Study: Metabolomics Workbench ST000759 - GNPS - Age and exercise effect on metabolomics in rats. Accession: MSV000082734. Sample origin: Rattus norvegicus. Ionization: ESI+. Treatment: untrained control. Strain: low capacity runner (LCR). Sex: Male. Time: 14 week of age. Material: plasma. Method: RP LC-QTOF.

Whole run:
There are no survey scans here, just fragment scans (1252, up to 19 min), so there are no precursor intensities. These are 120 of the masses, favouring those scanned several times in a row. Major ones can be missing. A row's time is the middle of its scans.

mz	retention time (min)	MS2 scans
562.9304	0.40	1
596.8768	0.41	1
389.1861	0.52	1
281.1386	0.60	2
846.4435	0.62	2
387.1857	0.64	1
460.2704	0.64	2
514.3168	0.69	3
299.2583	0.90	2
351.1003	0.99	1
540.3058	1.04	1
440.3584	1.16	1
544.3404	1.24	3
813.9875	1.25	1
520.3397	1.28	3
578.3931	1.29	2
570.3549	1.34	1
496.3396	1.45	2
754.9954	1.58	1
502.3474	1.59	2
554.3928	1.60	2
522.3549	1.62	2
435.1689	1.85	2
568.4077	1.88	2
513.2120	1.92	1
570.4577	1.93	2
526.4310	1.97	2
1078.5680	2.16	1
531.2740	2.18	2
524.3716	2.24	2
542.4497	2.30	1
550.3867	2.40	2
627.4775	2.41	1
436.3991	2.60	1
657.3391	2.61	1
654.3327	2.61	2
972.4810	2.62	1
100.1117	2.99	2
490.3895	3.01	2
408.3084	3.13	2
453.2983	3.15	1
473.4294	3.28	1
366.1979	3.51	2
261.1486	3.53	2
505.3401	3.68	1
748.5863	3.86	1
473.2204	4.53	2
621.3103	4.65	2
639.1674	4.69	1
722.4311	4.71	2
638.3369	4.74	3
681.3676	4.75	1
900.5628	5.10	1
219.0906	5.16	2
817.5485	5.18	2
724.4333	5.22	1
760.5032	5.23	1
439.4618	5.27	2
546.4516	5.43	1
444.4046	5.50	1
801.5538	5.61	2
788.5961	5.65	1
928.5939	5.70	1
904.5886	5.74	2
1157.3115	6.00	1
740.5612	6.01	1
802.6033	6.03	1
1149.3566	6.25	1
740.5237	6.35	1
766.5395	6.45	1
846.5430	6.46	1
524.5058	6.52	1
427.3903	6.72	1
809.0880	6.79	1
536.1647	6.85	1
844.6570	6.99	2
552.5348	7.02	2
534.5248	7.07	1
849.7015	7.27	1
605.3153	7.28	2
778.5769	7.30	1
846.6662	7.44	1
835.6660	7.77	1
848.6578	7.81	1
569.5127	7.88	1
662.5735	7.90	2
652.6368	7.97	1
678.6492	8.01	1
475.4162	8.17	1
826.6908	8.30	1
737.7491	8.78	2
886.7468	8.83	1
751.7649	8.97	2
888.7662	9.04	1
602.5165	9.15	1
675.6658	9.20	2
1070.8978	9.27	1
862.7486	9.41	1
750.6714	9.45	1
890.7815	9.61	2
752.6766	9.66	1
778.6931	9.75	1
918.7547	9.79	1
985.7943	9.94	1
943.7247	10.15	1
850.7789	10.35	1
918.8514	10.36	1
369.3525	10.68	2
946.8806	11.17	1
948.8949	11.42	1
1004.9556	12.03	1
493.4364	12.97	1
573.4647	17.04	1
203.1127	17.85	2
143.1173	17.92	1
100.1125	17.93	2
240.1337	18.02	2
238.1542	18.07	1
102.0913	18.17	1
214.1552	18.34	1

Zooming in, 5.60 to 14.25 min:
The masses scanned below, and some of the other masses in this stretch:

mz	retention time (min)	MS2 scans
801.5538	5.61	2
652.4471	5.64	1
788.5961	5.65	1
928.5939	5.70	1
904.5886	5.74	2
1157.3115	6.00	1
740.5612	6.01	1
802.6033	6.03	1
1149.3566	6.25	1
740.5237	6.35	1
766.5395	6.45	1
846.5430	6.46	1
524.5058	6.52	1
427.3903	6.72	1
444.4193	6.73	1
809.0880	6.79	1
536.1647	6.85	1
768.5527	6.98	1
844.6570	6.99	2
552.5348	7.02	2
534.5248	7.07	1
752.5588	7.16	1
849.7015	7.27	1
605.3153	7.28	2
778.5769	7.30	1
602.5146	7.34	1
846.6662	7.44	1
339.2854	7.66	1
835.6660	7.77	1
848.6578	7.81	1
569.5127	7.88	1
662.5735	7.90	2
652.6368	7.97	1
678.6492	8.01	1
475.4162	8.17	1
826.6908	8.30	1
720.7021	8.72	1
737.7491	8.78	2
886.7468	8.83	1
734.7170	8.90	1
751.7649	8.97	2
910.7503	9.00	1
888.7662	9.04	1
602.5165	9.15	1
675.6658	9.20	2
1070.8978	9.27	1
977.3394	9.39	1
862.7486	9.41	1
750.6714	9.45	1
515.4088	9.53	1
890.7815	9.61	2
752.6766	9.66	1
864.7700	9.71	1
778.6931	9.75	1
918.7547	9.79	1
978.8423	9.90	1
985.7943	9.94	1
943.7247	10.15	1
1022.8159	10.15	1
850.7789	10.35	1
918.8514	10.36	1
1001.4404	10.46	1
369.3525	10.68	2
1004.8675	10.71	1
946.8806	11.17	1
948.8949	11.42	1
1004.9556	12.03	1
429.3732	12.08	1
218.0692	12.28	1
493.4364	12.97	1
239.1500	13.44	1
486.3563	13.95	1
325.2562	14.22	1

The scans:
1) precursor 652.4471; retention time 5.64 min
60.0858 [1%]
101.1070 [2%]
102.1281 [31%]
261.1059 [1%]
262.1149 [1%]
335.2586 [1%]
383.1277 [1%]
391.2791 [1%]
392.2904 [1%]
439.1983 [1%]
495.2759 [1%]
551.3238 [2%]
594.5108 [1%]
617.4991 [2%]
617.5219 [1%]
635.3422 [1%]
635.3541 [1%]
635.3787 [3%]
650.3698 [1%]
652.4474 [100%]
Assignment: Fragments with one fitting formula: 102.1281 C6H16N+, 101.1070 C5H13N2+. Formula: undetermined. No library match.

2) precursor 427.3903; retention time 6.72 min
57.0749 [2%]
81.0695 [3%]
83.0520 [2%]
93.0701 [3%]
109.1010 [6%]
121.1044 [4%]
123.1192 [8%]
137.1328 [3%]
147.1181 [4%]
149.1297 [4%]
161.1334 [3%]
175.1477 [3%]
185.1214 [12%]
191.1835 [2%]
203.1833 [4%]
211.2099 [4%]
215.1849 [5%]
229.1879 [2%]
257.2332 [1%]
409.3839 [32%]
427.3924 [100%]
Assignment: Fragments with one fitting formula: 161.1334 C12H17+, 137.1328 C10H17+, 109.1010 C8H13+, 93.0701 C7H9+, 81.0695 C6H9+. Formula: undetermined. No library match.

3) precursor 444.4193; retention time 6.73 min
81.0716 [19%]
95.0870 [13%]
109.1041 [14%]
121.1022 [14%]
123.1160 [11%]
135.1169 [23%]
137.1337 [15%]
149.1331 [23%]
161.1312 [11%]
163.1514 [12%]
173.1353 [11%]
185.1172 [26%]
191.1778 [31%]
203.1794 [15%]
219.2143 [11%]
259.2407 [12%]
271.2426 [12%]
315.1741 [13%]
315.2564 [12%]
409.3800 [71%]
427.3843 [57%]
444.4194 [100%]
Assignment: Fragments with one fitting formula: 149.1331 C11H17+, 135.1169 C10H15+, 121.1022 C9H13+. Formula: undetermined. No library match.

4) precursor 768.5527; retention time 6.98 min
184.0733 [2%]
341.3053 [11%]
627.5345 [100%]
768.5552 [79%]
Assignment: Best ion formula, uncertain: C43H79NO8P+. (p = 0.89). Likely class: Glycerophospholipids.
Peaks: 341.3053 C21H41O3+ | 627.5345 C41H71O4+ | 768.5552 C43H79NO8P+ (precursor)

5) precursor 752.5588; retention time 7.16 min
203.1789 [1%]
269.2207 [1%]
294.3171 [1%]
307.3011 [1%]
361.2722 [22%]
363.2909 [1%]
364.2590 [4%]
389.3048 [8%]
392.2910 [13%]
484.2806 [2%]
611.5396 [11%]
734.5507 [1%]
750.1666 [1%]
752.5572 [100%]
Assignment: The ion is C43H79NO7P+. (p = 0.99). Likely class: Glycerophospholipids.
Peaks: 203.1789 C15H23+ | 294.3171 C20H40N+ | 307.3011 C21H39O+ | 389.3048 C25H41O3+ | 392.2910 C20H43NO4P+ | 484.2806 C25H43NO6P+ | 611.5396 C41H71O3+ | 734.5507 C43H77NO6P+ loss of H2O | 752.5572 C43H79NO7P+ (precursor)

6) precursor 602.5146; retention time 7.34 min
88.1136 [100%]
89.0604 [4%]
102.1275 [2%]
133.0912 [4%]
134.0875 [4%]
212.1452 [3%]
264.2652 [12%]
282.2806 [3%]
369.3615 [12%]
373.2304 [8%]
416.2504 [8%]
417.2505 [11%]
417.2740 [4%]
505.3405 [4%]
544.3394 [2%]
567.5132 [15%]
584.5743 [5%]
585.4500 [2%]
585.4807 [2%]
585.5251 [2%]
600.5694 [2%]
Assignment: Best ion formula, uncertain: C38H68NO4+.

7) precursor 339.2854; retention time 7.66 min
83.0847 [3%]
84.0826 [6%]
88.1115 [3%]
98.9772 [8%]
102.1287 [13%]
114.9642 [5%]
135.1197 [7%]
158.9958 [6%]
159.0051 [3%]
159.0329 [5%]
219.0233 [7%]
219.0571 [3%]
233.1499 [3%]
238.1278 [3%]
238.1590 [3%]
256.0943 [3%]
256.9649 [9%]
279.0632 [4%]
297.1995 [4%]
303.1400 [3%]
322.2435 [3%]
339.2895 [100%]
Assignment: Fragments with one fitting formula: 102.1287 C6H16N+, 88.1115 C5H14N+. Formula: undetermined. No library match.

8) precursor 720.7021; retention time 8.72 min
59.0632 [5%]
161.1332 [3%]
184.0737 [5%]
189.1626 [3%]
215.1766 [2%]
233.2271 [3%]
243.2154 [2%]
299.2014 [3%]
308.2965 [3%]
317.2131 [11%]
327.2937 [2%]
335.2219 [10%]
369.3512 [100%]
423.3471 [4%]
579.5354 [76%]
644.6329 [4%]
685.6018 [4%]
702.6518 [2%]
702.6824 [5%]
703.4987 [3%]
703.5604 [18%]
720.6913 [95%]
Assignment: Tentative formulas, best first: C50H90NO+, score 0.71. If right, neutral C50H86O, [M+NH4]+. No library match.

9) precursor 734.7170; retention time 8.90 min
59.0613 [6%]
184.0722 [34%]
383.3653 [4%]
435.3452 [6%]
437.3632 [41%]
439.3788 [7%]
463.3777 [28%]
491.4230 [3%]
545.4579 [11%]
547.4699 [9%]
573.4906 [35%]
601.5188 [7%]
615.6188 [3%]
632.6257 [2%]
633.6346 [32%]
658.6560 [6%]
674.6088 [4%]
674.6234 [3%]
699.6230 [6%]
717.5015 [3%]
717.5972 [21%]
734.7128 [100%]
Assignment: Fragments with one fitting formula: 59.0613 C2H7N2+. Formula: undetermined. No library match.

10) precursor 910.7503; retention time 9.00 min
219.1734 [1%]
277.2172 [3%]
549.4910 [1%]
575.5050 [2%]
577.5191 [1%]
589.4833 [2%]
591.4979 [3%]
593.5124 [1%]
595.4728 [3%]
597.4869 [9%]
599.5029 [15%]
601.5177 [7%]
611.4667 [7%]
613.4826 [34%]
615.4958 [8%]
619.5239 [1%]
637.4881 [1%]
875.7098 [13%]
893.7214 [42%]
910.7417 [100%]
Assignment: Level 4: C57H96O7 | [M+NH4]+.
Peaks: 277.2172 C18H29O2+ | 575.5050 C37H67O4+ | 591.4979 C37H67O5+ | 595.4728 C39H63O4+ | 597.4869 C39H65O4+ | 599.5029 C39H67O4+ | 601.5177 C39H69O4+ | 611.4667 C39H63O5+ | 613.4826 C39H65O5+ | 875.7098 C57H95O6+ loss of H2O + NH3 | 893.7214 C57H97O7+ loss of NH3 | 910.7417 C57H100NO7+ (precursor)

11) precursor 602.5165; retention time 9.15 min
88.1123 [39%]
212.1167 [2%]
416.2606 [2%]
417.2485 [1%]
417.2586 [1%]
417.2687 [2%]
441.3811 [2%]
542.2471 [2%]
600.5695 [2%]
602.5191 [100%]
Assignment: Fragments with one fitting formula: 88.1123 C5H14N+. Tentative formulas, best first: C38H68NO4+, score 0.30. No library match.

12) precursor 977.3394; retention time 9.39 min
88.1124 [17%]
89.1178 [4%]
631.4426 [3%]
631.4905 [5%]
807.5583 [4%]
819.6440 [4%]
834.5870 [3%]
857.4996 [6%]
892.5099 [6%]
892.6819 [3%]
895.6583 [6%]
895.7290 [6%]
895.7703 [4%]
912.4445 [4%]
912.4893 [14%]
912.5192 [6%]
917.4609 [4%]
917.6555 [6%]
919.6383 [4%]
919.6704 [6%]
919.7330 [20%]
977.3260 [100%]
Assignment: Fragments with one fitting formula: 88.1124 C5H14N+. Formula: undetermined. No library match.

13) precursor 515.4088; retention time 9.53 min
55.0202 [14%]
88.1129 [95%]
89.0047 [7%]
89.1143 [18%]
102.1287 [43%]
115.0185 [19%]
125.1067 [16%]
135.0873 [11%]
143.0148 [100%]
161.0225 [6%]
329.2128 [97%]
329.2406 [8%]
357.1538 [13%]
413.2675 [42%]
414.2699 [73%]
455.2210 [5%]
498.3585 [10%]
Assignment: Fragments with one fitting formula: 125.1067 C7H13N2+, 102.1287 C6H16N+, 88.1129 C5H14N+. Formula: undetermined. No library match.

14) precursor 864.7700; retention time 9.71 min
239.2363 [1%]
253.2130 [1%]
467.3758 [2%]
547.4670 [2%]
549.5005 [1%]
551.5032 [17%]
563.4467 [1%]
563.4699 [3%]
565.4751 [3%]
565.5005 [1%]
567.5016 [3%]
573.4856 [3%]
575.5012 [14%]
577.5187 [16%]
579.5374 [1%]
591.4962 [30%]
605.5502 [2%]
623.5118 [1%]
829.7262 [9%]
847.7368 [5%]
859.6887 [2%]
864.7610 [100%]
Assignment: Best ion formula, uncertain: C53H102NO7+.
Peaks: 467.3758 C28H51O5+ | 551.5032 C35H67O4+ | 563.4699 C35H63O5+ | 567.5016 C35H67O5+ | 575.5012 C37H67O4+ | 577.5187 C37H69O4+ | 579.5374 C37H71O4+ | 591.4962 C37H67O5+ | 605.5502 C39H73O4+ | 829.7262 C53H97O6+ loss of H2O + NH3 | 847.7368 C53H99O7+ loss of NH3 | 864.7610 C53H102NO7+ (precursor)

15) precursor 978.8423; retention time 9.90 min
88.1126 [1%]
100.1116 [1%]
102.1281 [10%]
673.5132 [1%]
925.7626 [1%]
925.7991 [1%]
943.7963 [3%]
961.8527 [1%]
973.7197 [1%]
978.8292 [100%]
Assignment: Fragments with one fitting formula: 102.1281 C6H16N+, 100.1116 C6H14N+, 88.1126 C5H14N+. Formula: undetermined. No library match.

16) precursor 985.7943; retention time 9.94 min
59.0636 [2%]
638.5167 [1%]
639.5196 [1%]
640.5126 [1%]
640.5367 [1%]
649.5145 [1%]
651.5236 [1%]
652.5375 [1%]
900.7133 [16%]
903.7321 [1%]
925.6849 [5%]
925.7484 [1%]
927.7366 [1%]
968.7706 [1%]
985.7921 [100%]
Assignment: Best ion formula, uncertain: C63H105N2O6+. Another ion of the same compound would help confirm this.

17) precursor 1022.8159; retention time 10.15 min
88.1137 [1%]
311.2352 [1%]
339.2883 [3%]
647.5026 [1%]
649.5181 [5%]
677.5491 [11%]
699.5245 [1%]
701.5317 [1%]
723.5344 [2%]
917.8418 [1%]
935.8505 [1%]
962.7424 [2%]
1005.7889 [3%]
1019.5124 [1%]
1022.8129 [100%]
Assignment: Likely formula C67H104O6 ([M+NH4]+, ion C67H108NO6+). (p = 0.89). Likely class: Glycerolipids.
Peaks: 339.2883 C21H39O3+ | 647.5026 C43H67O4+ | 649.5181 C43H69O4+ | 677.5491 C45H73O4+ | 723.5344 C49H71O4+ | 962.7424 C64H98O6+• | 1005.7889 C67H105O6+ loss of NH3 | 1022.8129 C67H108NO6+ (precursor)

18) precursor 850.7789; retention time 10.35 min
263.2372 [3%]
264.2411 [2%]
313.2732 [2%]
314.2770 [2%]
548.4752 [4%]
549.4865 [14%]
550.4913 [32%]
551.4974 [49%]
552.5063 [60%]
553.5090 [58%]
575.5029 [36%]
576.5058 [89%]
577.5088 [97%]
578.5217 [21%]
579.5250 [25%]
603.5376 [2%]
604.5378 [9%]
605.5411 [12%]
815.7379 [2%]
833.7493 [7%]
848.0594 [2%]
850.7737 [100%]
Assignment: The ion is C53H102NO6+. The selected precursor is its M+2 isotope peak.

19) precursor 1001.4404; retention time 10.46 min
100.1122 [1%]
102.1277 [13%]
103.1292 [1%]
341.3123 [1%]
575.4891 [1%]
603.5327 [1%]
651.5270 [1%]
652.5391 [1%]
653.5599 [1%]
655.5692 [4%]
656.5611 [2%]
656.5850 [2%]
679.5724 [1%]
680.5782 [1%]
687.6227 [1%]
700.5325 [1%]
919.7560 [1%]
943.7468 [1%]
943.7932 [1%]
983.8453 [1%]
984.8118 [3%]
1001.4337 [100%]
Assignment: Fragments with one fitting formula: 102.1277 C6H16N+, 100.1122 C6H14N+. Formula: undetermined. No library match.

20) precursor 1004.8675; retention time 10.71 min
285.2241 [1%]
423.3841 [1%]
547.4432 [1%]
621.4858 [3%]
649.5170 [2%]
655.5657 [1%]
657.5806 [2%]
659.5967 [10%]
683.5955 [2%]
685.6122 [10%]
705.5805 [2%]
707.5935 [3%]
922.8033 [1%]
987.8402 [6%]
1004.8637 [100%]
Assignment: Lipid: TG 62:8 (C65H110O6, [M+NH4]+).
Peaks: 423.3841 C27H51O3+ | 621.4858 C41H65O4+ | 649.5170 C43H69O4+ | 655.5657 C43H75O4+ | 657.5806 C43H77O4+ | 659.5967 C43H79O4+ | 683.5955 C45H79O4+ | 685.6122 C45H81O4+ | 705.5805 C47H77O4+ | 922.8033 C63H104NO3+ | 987.8402 C65H111O6+ loss of NH3 | 1004.8637 C65H114NO6+ (precursor)

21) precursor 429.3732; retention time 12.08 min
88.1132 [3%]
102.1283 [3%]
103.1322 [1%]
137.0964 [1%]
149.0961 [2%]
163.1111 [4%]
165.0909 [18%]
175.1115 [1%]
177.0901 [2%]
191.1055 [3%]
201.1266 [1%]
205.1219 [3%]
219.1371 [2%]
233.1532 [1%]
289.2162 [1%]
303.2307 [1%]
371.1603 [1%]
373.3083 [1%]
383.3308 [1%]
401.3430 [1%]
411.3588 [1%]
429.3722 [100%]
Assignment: The ion is C29H49O2+. (p = 0.97). Likely class: Prenol lipids. A better scan would help confirm this.
Peaks: 137.0964 C9H13O+ | 149.0961 C10H13O+ | 163.1111 C11H15O+ | 165.0909 C10H13O2+ | 175.1115 C12H15O+ | 205.1219 C13H17O2+ | 233.1532 C15H21O2+ | 289.2162 C19H29O2+ | 383.3308 C27H43O+ loss of C2H6O | 401.3430 C27H45O2+ loss of C2H4 | 429.3722 C29H49O2+ (precursor)
Candidates, with the chance of each: Cc1c(C)c2c(c(C)c1O)C=CC(C)(CCCC(C)CCCC(C)CCCC(C)C)O2 as [M+H]+ (0.11) | Tocopherylquinone, CC1=C(C)C(=O)C(CCC(C)(O)CCCC(C)CCCC(C)CCCC(C)C)=C(C)C1=O as [M+H-H2O]+ (0.08) | Cc1c(C)c2c(c(C)c1O)CCC(C)(CCCC(C)CCCC(C)CCCC(C)(C)O)O2 as [M+H-H2O]+ (0.04) | 13-hydroxy-alpha-tocopherol, Cc1c(C)c2c(c(C)c1O)CCC(C)(CCCC(C)CCCC(C)CCCC(C)CO)O2 as [M+H-H2O]+ (0.03) | other (0.74)

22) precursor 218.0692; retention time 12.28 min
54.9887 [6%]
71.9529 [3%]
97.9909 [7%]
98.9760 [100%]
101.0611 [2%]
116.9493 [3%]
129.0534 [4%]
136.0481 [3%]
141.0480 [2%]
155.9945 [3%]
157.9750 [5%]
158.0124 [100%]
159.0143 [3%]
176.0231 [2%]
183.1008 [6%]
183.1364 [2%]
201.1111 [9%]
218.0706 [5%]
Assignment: Likely calcium adduct ion: CaC7H16NO4+. (p = 0.62)

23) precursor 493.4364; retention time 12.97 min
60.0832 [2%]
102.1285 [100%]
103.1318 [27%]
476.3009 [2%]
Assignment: Fragments with one fitting formula: 102.1285 C6H16N+. Tentative formulas, best first: C30H57N2O3+, score 0.25. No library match.

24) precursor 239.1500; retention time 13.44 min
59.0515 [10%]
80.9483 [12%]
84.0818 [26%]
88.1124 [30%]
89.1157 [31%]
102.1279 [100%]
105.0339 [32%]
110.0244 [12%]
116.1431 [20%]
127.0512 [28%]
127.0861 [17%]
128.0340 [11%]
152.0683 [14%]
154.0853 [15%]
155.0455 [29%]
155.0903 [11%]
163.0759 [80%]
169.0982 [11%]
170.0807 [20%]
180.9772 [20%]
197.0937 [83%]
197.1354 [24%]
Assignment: Fragments with one fitting formula: 116.1431 C7H18N+, 110.0244 C5H4NO2+, 102.1279 C6H16N+, 88.1124 C5H14N+, 84.0818 C5H10N+. Possible markers: 84.0818 (lysine or pipecolate immonium). Formula: undetermined. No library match.

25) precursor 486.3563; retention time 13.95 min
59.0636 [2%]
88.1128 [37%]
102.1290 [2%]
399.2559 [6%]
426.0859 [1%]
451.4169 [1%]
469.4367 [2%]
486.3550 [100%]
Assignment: Fragments with one fitting formula: 88.1128 C5H14N+. Tentative formulas, best first: C30H48NO4+, score 0.11. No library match.

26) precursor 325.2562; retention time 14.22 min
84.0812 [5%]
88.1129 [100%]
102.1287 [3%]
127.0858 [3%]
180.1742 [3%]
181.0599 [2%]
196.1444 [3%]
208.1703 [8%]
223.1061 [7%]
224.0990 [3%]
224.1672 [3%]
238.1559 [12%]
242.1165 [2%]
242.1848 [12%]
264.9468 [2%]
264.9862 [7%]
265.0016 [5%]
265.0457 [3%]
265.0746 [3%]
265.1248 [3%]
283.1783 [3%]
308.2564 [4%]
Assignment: Fragments with one fitting formula: 88.1129 C5H14N+, 84.0812 C5H10N+. Formula: undetermined. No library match.

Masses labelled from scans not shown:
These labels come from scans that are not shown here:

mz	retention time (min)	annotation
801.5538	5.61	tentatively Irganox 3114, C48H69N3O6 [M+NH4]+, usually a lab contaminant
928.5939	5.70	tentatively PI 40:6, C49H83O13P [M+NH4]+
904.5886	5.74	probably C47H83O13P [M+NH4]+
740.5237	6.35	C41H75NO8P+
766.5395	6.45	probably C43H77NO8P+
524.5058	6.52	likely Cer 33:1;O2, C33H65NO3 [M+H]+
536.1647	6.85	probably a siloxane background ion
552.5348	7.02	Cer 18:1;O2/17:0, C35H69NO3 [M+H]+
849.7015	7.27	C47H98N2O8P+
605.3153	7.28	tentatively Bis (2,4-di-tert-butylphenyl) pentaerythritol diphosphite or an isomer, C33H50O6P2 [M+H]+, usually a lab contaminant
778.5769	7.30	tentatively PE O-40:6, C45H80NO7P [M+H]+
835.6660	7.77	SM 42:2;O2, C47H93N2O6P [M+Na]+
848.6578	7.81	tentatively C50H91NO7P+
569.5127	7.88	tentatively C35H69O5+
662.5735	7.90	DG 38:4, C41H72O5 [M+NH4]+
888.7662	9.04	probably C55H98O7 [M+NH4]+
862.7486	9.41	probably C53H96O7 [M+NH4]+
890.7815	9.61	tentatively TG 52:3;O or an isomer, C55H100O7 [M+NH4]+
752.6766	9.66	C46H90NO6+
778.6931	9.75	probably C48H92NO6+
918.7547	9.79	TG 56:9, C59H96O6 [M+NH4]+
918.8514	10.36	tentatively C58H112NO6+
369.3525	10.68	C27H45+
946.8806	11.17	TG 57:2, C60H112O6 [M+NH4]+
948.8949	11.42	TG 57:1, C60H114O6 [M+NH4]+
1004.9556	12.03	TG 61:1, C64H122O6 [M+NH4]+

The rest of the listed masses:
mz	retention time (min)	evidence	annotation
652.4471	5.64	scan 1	unknown
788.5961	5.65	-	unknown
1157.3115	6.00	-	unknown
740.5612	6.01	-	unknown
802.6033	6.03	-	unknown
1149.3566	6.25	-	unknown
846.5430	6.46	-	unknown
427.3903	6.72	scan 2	unknown
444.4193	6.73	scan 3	unknown
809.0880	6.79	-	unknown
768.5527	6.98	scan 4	tentatively C43H79NO8P+
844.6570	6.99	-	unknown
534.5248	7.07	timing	probably [M+H-H2O]+ of the molecule that gives 552.5348 (Cer 18:1;O2/17:0)
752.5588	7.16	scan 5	C43H79NO7P+
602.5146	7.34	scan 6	tentatively C38H68NO4+
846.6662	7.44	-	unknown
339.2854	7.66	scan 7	unknown
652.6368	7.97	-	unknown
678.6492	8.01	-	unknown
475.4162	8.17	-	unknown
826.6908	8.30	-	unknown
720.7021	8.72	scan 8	unknown
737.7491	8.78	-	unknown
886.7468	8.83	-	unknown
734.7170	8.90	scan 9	unknown
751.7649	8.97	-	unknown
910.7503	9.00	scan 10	probably C57H96O7 [M+NH4]+
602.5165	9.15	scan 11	unknown
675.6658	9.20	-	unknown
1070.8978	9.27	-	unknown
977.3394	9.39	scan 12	unknown
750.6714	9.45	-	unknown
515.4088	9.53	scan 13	unknown
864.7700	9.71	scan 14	tentatively C53H102NO7+
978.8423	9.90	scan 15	unknown
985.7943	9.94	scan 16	tentatively C63H105N2O6+
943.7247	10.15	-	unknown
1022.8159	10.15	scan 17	probably C67H104O6 [M+NH4]+
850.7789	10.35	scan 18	perhaps an isotope peak of C53H102NO6+
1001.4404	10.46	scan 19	unknown
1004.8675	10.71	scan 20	TG 62:8, C65H110O6 [M+NH4]+
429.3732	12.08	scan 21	probably C29H49O2+
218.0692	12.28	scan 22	probably a calcium adduct ion
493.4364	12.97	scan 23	unknown
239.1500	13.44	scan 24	unknown
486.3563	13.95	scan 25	unknown
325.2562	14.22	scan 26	unknown

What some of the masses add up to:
- At 7.02 min, 2 masses probably come from one molecule, Cer 18:1;O2/17:0 (C35H69NO3): 552.5348 [M+H]+ and 534.5248 [M+H-H2O]+.